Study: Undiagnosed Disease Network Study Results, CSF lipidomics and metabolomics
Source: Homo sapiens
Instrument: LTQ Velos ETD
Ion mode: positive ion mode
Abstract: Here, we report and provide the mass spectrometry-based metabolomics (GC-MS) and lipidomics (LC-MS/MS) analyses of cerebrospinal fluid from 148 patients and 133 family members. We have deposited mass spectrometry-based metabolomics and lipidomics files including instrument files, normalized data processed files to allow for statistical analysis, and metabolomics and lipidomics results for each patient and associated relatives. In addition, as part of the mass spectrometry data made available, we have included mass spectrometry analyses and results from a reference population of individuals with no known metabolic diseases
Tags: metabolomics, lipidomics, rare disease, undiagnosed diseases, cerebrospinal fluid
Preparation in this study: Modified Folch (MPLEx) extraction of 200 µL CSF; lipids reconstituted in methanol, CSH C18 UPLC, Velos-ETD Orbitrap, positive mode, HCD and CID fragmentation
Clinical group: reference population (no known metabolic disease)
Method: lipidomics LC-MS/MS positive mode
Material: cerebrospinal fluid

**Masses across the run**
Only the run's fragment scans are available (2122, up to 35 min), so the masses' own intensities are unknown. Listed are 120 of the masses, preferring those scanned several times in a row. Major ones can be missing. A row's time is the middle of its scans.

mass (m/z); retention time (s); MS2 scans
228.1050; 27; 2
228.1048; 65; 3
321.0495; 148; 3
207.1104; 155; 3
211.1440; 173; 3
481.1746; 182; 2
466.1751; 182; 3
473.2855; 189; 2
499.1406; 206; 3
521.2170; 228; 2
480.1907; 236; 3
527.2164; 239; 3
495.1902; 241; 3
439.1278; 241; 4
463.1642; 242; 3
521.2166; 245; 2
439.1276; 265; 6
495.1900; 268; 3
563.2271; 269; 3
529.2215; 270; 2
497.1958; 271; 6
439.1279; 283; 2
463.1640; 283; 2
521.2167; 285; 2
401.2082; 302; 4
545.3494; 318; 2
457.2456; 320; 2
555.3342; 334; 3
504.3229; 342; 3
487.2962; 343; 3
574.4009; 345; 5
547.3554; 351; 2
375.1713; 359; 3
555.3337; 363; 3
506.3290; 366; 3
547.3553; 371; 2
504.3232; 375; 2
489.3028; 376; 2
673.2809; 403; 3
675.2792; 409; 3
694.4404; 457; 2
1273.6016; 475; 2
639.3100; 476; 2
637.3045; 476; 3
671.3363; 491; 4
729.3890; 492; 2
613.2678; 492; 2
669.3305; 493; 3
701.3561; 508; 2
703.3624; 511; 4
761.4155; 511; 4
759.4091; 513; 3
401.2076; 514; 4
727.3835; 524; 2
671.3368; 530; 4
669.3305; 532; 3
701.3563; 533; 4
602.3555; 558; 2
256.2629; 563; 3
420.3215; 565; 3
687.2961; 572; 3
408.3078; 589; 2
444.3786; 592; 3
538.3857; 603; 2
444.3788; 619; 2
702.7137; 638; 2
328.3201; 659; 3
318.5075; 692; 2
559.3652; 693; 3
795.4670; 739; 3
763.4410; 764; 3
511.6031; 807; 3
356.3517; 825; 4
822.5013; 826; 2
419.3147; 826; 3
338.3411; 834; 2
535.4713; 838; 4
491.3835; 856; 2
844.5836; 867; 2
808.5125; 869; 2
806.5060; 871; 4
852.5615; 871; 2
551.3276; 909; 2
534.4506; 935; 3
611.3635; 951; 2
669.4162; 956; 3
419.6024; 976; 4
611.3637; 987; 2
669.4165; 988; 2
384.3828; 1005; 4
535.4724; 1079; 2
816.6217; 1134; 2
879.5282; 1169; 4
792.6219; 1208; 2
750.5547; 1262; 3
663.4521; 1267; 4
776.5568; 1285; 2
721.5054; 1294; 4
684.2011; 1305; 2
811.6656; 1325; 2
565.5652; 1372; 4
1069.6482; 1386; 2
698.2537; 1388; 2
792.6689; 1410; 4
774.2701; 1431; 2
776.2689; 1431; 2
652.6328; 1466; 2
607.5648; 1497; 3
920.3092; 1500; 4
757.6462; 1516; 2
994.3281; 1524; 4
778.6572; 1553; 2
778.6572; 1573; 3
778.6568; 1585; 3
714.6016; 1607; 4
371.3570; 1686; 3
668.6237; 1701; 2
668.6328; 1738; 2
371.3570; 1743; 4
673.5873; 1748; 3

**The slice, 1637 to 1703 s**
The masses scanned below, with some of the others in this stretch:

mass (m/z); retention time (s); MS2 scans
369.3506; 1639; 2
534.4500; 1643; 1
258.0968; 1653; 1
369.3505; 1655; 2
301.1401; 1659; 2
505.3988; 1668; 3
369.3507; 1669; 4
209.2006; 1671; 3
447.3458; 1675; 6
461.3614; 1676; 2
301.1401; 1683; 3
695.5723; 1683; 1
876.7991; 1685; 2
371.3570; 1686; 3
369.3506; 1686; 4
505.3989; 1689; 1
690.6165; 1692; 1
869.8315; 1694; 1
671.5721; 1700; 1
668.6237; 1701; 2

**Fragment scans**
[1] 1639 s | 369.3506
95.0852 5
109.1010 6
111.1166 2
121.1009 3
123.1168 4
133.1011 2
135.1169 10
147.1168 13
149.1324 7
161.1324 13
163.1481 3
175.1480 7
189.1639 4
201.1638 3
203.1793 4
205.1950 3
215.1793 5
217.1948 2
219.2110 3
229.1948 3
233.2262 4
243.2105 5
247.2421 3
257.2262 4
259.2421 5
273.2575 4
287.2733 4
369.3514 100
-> Ion formula C27H45+; adduct and structure open.
Peak assignments: 369.3514 = C27H45+ precursor; 287.2733 = C21H35+ (loss of C6H10); 273.2575 = C20H33+ (loss of C7H12); 259.2421 = C19H31+ (loss of C8H14); 257.2262 = C19H29+ (loss of C8H16); 247.2421 = C18H31+ (loss of C9H14); 243.2105 = C18H27+ (loss of C9H18); 233.2262 = C17H29+ (loss of C10H16); 229.1948 = C17H25+ (loss of C10H20); 219.2110 = C16H27+ (loss of C11H18); 217.1948 = C16H25+ (loss of C11H20); 215.1793 = C16H23+ (loss of C11H22); 205.1950 = C15H25+ (loss of C12H20); 203.1793 = C15H23+ (loss of C12H22); 201.1638 = C15H21+ (loss of C12H24); 189.1639 = C14H21+ (loss of C13H24); 175.1480 = C13H19+ (loss of C14H26); 163.1481 = C12H19+; 161.1324 = C12H17+; 149.1324 = C11H17+; 147.1168 = C11H15+; 135.1169 = C10H15+; 133.1011 = C10H13+; 123.1168 = C9H15+; 121.1009 = C9H13+; 111.1166 = C8H15+; 109.1010 = C8H13+; 95.0852 = C7H11+

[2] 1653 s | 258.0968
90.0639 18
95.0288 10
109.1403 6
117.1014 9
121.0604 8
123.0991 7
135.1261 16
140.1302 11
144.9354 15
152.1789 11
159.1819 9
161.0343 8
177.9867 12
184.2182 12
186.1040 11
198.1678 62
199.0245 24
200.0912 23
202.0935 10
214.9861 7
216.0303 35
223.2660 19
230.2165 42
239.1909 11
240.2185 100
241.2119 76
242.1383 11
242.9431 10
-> Losses from the precursor: C3H9N to 199.0245. Low-mass fragments fit 117.1014 C5H13N2O+.

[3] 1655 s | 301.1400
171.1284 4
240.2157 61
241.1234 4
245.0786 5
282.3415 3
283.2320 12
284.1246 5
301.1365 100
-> Tentative composition C16H22NaO4+. This scan alone may not settle the call.

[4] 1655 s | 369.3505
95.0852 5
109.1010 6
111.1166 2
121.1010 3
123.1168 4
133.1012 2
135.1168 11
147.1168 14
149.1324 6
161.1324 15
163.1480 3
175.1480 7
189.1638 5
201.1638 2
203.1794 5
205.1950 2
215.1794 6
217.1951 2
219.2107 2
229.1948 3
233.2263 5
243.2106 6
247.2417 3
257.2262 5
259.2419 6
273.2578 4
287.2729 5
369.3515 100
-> Ion formula C27H45+; adduct and structure open.
Peak assignments: 369.3515 = C27H45+ precursor; 287.2729 = C21H35+ (loss of C6H10); 273.2578 = C20H33+ (loss of C7H12); 259.2419 = C19H31+ (loss of C8H14); 257.2262 = C19H29+ (loss of C8H16); 247.2417 = C18H31+ (loss of C9H14); 243.2106 = C18H27+ (loss of C9H18); 233.2263 = C17H29+ (loss of C10H16); 229.1948 = C17H25+ (loss of C10H20); 219.2107 = C16H27+ (loss of C11H18); 217.1951 = C16H25+ (loss of C11H20); 215.1794 = C16H23+ (loss of C11H22); 205.1950 = C15H25+ (loss of C12H20); 203.1794 = C15H23+ (loss of C12H22); 201.1638 = C15H21+ (loss of C12H24); 189.1638 = C14H21+ (loss of C13H24); 175.1480 = C13H19+ (loss of C14H26); 163.1480 = C12H19+; 161.1324 = C12H17+; 149.1324 = C11H17+; 147.1168 = C11H15+; 135.1168 = C10H15+; 133.1012 = C10H13+; 123.1168 = C9H15+; 121.1010 = C9H13+; 111.1166 = C8H15+; 109.1010 = C8H13+; 95.0852 = C7H11+

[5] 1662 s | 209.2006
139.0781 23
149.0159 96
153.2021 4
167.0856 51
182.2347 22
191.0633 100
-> Ion formula C13H25N2+; adduct and structure open. This scan alone may not settle the call. Much of the strong signal is not assigned to this ion.

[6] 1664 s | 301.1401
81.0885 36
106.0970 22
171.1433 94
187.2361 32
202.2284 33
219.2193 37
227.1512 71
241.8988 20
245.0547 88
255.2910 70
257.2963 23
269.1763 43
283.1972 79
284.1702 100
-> Tentative composition C16H22NaO4+. This scan alone may not settle the call.

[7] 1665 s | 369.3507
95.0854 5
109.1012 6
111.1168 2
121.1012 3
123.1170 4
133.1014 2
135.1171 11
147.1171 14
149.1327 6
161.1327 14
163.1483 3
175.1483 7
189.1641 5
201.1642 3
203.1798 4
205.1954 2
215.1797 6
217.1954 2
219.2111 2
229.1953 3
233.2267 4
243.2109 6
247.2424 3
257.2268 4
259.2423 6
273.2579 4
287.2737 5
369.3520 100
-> Ion formula C27H45+; adduct and structure open.
Peak assignments: 369.3520 = C27H45+ precursor; 287.2737 = C21H35+ (loss of C6H10); 273.2579 = C20H33+ (loss of C7H12); 259.2423 = C19H31+ (loss of C8H14); 257.2268 = C19H29+ (loss of C8H16); 247.2424 = C18H31+ (loss of C9H14); 243.2109 = C18H27+ (loss of C9H18); 233.2267 = C17H29+ (loss of C10H16); 229.1953 = C17H25+ (loss of C10H20); 219.2111 = C16H27+ (loss of C11H18); 217.1954 = C16H25+ (loss of C11H20); 215.1797 = C16H23+ (loss of C11H22); 205.1954 = C15H25+ (loss of C12H20); 203.1798 = C15H23+ (loss of C12H22); 201.1642 = C15H21+ (loss of C12H24); 189.1641 = C14H21+ (loss of C13H24); 175.1483 = C13H19+ (loss of C14H26); 163.1483 = C12H19+; 161.1327 = C12H17+; 149.1327 = C11H17+; 147.1171 = C11H15+; 135.1171 = C10H15+; 133.1014 = C10H13+; 123.1170 = C9H15+; 121.1012 = C9H13+; 111.1168 = C8H15+; 109.1012 = C8H13+; 95.0854 = C7H11+

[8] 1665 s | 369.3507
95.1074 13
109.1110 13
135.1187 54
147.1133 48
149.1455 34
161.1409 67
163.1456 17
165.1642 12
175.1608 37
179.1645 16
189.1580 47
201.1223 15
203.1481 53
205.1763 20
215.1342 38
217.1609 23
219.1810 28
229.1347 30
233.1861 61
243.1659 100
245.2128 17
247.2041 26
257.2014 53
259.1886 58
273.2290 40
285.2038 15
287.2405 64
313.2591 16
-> Tentative composition C27H45+. This scan alone may not settle the call. Much of the strong signal is not assigned to this ion.

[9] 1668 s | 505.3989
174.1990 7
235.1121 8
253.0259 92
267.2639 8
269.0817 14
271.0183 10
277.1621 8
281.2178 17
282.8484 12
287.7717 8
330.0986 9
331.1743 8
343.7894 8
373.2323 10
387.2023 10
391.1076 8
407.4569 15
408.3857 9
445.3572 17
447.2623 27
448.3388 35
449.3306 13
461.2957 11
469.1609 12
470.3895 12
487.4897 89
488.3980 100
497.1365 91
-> Tentative composition C30H53N2O4+. This scan alone may not settle the call.

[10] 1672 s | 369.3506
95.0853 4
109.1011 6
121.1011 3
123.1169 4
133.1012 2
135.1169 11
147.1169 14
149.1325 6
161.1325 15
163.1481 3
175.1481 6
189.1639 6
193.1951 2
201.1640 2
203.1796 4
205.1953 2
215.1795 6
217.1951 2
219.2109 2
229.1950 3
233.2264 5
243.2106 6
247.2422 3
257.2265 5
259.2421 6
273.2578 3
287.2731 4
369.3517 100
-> Ion formula C27H45+; adduct and structure open. Likely class: Steroids and steroid derivatives.
Peak assignments: 369.3517 = C27H45+ precursor; 287.2731 = C21H35+ (loss of C6H10); 273.2578 = C20H33+ (loss of C7H12); 259.2421 = C19H31+ (loss of C8H14); 257.2265 = C19H29+ (loss of C8H16); 247.2422 = C18H31+ (loss of C9H14); 243.2106 = C18H27+ (loss of C9H18); 233.2264 = C17H29+ (loss of C10H16); 229.1950 = C17H25+ (loss of C10H20); 219.2109 = C16H27+ (loss of C11H18); 217.1951 = C16H25+ (loss of C11H20); 215.1795 = C16H23+ (loss of C11H22); 205.1953 = C15H25+ (loss of C12H20); 203.1796 = C15H23+ (loss of C12H22); 201.1640 = C15H21+ (loss of C12H24); 193.1951 = C14H25+ (loss of C13H20); 189.1639 = C14H21+ (loss of C13H24); 175.1481 = C13H19+ (loss of C14H26); 163.1481 = C12H19+; 161.1325 = C12H17+; 149.1325 = C11H17+; 147.1169 = C11H15+; 135.1169 = C10H15+; 133.1012 = C10H13+; 123.1169 = C9H15+; 121.1011 = C9H13+; 109.1011 = C8H13+; 95.0853 = C7H11+

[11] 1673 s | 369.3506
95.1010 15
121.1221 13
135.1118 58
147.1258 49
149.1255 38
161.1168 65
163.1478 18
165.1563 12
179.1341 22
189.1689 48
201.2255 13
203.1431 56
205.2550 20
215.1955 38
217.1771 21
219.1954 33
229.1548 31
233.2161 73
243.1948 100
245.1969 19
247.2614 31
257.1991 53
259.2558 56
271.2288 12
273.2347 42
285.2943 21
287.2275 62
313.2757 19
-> Tentative composition C27H45+. This scan alone may not settle the call. Much of the strong signal is not assigned to this ion.

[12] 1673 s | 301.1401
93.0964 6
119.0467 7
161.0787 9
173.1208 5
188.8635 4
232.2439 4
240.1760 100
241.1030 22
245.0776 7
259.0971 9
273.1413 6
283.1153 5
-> Tentative composition C16H22NaO4+. This scan alone may not settle the call.

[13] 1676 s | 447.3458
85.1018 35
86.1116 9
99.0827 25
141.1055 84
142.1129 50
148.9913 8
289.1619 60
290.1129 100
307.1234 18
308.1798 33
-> Tentative composition C28H47O4+. This scan alone may not settle the call. Much of the strong signal is not assigned to this ion.

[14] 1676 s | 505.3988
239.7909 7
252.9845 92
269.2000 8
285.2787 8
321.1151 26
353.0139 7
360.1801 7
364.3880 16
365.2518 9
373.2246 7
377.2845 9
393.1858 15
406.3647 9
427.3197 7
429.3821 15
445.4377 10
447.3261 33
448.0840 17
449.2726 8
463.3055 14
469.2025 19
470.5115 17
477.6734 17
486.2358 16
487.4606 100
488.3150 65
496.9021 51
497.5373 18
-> Tentative composition C30H53N2O4+. This scan alone may not settle the call. Much of the strong signal is not assigned to this ion.

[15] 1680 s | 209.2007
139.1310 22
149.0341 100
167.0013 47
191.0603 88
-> Ion formula C13H25N2+; adduct and structure open. This scan alone may not settle the call. Much of the strong signal is not assigned to this ion.

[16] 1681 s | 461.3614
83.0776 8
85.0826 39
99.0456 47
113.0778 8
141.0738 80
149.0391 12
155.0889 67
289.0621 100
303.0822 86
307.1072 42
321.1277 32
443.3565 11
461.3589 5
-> Tentative composition C29H49O4+. This ion alone may not settle the call. Much of the strong signal is not assigned to this ion.

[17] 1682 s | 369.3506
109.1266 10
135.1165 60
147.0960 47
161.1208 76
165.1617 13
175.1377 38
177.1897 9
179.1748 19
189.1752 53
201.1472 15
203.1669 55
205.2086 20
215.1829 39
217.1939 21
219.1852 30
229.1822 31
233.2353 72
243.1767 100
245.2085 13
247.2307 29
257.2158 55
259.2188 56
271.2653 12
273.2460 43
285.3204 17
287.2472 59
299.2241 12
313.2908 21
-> Tentative composition C27H45+. This scan alone may not settle the call. Much of the strong signal is not assigned to this ion.

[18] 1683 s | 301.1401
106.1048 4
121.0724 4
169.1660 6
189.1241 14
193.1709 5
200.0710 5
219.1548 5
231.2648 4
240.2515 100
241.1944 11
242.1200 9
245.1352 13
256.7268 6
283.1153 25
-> Ion formula C16H22NaO4+; adduct and structure open. This ion alone may not settle the call.

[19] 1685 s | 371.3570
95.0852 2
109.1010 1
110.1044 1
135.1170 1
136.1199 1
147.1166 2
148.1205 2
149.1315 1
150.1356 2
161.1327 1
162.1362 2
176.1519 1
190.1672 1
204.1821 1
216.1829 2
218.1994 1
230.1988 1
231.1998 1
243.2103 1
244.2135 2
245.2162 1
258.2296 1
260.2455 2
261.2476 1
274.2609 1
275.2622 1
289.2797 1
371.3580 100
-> Low-mass fragments fit 135.1170 C10H15+.

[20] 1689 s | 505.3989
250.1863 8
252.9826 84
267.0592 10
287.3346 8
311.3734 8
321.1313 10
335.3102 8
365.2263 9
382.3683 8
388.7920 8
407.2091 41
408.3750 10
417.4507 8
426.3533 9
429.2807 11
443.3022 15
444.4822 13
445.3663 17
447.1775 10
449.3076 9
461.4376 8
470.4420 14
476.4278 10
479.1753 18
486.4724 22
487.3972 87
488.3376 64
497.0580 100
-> Tentative composition C30H53N2O4+. This scan alone may not settle the call. Much of the strong signal is not assigned to this ion.

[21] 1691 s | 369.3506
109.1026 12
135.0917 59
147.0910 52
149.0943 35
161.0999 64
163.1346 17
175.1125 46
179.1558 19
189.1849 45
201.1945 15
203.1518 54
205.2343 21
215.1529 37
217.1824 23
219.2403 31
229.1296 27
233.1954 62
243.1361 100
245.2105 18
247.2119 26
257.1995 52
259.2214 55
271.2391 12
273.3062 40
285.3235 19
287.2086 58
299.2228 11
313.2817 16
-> Ion formula C27H45+; adduct and structure open. This scan alone may not settle the call. Much of the strong signal is not assigned to this ion.

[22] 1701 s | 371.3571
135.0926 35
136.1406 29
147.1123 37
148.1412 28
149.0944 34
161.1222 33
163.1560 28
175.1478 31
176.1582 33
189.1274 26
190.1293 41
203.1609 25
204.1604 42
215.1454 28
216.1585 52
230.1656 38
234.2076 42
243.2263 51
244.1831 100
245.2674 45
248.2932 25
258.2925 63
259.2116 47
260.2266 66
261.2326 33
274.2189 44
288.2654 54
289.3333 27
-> Tentative composition C27H45+. The selected precursor is its M+2 isotope peak.

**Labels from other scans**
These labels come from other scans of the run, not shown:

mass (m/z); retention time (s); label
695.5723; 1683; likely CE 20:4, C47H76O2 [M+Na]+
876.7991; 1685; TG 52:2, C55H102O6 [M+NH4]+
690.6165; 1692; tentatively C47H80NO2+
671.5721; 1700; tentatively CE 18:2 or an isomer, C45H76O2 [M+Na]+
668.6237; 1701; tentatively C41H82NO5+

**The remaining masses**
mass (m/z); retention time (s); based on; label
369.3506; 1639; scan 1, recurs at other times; C27H45+ (perhaps background, or a peak's tail)
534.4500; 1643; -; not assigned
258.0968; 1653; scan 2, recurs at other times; not assigned (perhaps background, or a peak's tail)
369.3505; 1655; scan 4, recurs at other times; C27H45+ (perhaps background, or a peak's tail)
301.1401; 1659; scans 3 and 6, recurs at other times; tentatively C16H22NaO4+ (perhaps background, or a peak's tail)
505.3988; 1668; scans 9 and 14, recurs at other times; tentatively C30H53N2O4+ (perhaps background, or a peak's tail)
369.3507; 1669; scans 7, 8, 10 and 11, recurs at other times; C27H45+ (perhaps background, or a peak's tail)
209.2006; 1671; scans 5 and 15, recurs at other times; probably C13H25N2+ (the spectrum may be mixed) (perhaps background, or a peak's tail)
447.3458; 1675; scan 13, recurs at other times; tentatively C28H47O4+ (the spectrum may be mixed) (perhaps background, or a peak's tail)
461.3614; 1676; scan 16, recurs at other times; tentatively C29H49O4+ (the spectrum may be mixed) (perhaps background, or a peak's tail)
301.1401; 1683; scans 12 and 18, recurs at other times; tentatively C16H22NaO4+ (perhaps background, or a peak's tail)
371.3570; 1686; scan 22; perhaps an isotope peak of C27H45+
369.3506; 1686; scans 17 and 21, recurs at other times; tentatively C27H45+ (the spectrum may be mixed) (perhaps background, or a peak's tail)
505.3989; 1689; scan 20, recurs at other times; tentatively C30H53N2O4+ (the spectrum may be mixed) (perhaps background, or a peak's tail)
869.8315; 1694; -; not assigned